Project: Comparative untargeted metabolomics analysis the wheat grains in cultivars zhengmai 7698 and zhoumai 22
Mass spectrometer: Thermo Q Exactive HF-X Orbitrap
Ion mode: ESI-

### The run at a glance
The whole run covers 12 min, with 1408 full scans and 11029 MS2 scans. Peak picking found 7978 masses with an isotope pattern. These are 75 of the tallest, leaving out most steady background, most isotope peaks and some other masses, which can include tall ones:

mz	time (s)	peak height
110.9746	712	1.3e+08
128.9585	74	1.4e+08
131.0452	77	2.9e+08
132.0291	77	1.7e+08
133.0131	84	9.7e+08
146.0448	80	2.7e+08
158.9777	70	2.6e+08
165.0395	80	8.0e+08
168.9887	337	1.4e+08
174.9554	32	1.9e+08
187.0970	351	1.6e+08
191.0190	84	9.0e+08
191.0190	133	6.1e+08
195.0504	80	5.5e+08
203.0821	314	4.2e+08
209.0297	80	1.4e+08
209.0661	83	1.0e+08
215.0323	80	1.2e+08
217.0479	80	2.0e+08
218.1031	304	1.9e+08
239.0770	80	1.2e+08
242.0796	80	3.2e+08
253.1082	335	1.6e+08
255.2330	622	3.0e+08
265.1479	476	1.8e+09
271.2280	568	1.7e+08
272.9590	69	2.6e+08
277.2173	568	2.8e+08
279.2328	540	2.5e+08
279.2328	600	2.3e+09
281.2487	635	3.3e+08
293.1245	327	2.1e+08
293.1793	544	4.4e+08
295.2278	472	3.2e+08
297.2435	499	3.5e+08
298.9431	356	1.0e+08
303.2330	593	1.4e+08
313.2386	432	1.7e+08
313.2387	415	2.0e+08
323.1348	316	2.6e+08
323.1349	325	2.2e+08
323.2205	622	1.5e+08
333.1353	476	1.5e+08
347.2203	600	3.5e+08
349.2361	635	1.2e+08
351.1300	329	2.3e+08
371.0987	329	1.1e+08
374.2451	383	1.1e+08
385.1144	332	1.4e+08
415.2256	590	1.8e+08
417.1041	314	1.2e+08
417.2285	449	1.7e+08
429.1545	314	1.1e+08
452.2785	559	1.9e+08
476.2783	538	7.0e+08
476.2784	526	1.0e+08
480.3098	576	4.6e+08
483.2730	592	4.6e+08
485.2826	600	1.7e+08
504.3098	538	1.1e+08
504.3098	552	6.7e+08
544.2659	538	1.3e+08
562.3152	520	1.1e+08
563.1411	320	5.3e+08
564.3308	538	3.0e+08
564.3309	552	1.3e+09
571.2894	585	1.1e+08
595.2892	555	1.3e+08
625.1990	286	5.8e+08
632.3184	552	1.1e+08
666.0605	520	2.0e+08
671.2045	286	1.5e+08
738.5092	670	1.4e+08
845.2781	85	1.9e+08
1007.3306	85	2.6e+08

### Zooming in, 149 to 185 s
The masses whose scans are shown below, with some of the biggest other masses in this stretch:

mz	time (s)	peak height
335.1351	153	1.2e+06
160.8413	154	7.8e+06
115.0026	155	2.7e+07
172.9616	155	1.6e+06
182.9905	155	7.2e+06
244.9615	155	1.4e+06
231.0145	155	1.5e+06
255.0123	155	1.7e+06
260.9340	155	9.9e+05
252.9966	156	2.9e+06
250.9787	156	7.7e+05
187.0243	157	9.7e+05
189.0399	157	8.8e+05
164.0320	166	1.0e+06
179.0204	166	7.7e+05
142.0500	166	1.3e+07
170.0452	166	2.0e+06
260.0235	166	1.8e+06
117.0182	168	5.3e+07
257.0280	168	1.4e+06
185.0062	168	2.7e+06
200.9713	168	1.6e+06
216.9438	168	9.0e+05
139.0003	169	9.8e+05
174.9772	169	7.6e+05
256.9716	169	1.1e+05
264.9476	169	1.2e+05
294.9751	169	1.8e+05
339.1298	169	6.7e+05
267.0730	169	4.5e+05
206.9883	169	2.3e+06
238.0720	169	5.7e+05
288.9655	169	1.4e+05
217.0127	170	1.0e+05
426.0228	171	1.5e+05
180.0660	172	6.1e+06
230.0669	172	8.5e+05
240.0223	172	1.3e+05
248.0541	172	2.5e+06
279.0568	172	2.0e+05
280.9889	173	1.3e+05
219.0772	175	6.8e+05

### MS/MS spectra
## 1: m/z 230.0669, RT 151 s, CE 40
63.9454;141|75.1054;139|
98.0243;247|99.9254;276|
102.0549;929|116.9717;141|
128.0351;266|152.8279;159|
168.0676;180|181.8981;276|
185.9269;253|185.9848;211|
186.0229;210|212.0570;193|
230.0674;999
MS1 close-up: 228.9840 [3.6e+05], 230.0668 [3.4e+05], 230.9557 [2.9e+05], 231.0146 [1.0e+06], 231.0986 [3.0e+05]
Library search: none. Formula candidates: C9H12NO6-, score 0.95. Under C9H12NO6-: assigned product ions: 128.0351 C5H6NO3-, 102.0549 C4H8NO2-, 98.0243 C4H4NO2-. Precursor loses C5H8O4 to 98.0243.

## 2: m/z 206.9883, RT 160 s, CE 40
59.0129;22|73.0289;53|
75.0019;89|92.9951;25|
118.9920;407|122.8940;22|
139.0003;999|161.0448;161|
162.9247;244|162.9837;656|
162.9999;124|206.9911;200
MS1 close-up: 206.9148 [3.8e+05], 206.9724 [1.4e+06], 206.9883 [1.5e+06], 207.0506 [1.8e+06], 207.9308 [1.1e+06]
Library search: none. Formula: undetermined. The spectrum may be mixed.

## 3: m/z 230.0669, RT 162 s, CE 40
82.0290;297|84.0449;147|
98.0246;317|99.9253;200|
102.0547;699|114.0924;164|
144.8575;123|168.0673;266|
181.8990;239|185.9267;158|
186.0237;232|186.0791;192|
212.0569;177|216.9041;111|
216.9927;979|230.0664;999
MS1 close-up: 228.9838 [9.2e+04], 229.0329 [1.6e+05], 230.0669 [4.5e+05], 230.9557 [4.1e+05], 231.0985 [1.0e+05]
Ion formula probably C9H12NO6-.

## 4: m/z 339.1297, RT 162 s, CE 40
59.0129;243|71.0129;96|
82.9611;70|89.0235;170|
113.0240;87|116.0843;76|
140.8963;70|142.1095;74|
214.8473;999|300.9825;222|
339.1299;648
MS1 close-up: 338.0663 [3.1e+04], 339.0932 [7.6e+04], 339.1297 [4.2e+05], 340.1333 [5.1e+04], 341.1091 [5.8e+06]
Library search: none. Formula: undetermined.

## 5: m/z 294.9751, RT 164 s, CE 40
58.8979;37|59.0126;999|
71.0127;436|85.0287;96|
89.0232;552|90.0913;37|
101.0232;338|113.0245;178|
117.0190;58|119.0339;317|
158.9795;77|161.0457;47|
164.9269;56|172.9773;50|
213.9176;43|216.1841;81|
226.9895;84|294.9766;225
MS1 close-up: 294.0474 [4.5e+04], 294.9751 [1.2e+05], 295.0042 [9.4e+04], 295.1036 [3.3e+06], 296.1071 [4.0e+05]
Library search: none. Formula: undetermined. The spectrum may be mixed.

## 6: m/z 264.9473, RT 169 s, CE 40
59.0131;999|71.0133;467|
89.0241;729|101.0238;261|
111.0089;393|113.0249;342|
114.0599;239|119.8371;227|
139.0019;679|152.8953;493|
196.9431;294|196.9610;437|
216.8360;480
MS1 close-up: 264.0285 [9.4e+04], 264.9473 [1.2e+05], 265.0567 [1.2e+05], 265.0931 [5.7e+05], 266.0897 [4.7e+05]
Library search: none. Formula: undetermined. The spectrum may be mixed.

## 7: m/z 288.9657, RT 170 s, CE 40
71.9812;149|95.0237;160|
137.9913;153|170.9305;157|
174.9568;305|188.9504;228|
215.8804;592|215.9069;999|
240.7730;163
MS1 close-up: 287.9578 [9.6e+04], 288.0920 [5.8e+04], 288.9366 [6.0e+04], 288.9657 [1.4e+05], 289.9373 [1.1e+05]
Reads as inorganic or metal-containing ion. Confidence 0.65.

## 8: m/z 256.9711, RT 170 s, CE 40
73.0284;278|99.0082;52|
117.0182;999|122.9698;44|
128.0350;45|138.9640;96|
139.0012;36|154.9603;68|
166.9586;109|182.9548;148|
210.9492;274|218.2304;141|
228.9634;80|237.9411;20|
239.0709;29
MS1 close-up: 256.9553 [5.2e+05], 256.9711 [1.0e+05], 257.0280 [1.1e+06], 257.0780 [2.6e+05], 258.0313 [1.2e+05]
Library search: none. Formula candidates: C5H6O10P-, score 0.20. The spectrum may be mixed.

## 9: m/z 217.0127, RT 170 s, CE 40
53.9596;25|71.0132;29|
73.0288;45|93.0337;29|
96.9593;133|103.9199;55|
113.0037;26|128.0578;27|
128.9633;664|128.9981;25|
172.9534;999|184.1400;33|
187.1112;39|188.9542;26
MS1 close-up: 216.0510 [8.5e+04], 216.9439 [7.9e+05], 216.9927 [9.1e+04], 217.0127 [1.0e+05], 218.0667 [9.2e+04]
Reads as inorganic or metal-containing ion. Confidence 0.80. The spectrum may be mixed.

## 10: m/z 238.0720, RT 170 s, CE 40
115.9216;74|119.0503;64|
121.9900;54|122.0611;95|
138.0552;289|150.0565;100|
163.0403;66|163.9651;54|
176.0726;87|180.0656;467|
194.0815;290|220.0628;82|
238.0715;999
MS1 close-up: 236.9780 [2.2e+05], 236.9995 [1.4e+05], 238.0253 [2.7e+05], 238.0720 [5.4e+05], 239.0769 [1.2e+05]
Tentatively O=C(CO)NC(Cc1ccc(O)cc1)C(=O)O (C11H13NO5, [M-H]-). Confidence 0.63.
Candidates for C11H13NO5 [M-H]-, with the chance of each:
O=C(CO)NC(Cc1ccc(O)cc1)C(=O)O 0.63
none of these 0.37
Annotated peaks:
238.0715: precursor
194.0815: C10H12NO3- (CO2 lost)
180.0656: C9H10NO3- (C2H2O2 lost)
138.0552: C7H8NO2-
122.0611: C7H8NO-
119.0503: C8H7O-

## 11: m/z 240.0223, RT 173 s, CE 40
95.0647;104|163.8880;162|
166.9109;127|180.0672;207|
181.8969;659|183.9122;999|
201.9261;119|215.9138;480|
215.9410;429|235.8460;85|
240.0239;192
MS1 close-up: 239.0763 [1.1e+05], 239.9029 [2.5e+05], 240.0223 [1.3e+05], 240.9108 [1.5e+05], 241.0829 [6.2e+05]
Reads as inorganic or metal-containing ion. Confidence 0.65. The spectrum may be mixed.

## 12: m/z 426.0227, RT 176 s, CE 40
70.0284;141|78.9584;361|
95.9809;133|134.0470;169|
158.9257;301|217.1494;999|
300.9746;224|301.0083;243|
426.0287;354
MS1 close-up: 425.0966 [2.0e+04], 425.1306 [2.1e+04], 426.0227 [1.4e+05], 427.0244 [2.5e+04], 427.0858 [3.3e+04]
The ion is C10H14N5O10P2-.

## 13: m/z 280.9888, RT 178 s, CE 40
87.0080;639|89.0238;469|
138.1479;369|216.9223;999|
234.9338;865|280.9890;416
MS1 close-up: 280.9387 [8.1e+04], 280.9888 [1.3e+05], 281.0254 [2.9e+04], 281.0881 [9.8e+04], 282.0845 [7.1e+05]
Reads as inorganic or metal-containing ion. This scan alone may not settle the call. Confidence 0.78. The spectrum may be mixed.

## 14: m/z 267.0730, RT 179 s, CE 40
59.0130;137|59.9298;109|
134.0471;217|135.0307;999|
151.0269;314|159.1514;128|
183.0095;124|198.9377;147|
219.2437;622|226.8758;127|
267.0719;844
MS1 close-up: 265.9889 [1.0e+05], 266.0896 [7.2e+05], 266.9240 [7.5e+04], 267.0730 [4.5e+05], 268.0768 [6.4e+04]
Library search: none. Formula: undetermined. Precursor loses C5H8O4 to 135.0307.

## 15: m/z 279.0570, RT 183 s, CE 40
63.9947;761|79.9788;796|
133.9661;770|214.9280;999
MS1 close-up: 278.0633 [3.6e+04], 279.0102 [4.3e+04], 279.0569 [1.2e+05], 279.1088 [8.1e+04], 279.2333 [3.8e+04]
Reads as inorganic or metal-containing ion. Confidence 0.65. The spectrum may be mixed.

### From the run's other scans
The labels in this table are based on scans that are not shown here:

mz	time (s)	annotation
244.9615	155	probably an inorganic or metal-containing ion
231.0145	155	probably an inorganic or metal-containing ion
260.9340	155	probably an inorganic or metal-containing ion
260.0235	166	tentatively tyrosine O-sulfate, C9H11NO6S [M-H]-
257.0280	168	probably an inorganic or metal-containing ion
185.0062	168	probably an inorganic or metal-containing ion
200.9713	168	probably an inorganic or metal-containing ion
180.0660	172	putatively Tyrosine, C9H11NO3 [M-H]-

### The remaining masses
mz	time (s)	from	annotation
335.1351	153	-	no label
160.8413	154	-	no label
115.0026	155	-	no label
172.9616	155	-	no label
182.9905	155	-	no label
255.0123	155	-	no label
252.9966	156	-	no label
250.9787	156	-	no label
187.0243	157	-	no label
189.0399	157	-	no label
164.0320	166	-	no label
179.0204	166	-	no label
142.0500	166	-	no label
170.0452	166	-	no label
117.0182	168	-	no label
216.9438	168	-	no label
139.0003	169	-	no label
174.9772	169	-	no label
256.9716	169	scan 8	no label
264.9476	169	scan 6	no label
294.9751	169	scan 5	no label
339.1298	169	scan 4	no label
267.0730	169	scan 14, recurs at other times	no label (perhaps background, or a peak's tail)
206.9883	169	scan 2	no label
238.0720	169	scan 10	tentatively O=C(CO)NC(Cc1ccc(O)cc1)C(=O)O, C11H13NO5 [M-H]-
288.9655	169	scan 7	probably an inorganic or metal-containing ion
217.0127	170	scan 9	probably an inorganic or metal-containing ion
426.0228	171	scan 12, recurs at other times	probably C10H14N5O10P2- (perhaps background, or a peak's tail)
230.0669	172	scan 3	tentatively C9H12NO6-
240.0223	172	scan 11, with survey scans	probably an isotope peak of 238.0253
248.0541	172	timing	probably [M-H+HCOONa]- of the molecule that gives 180.0660 (putatively Tyrosine)
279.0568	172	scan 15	probably an inorganic or metal-containing ion
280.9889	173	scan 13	probably an inorganic or metal-containing ion
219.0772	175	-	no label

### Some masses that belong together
- At 172 s, 2 masses probably come from one molecule, putatively Tyrosine (C9H11NO3): 180.0660 [M-H]- and 248.0541 [M-H+HCOONa]-.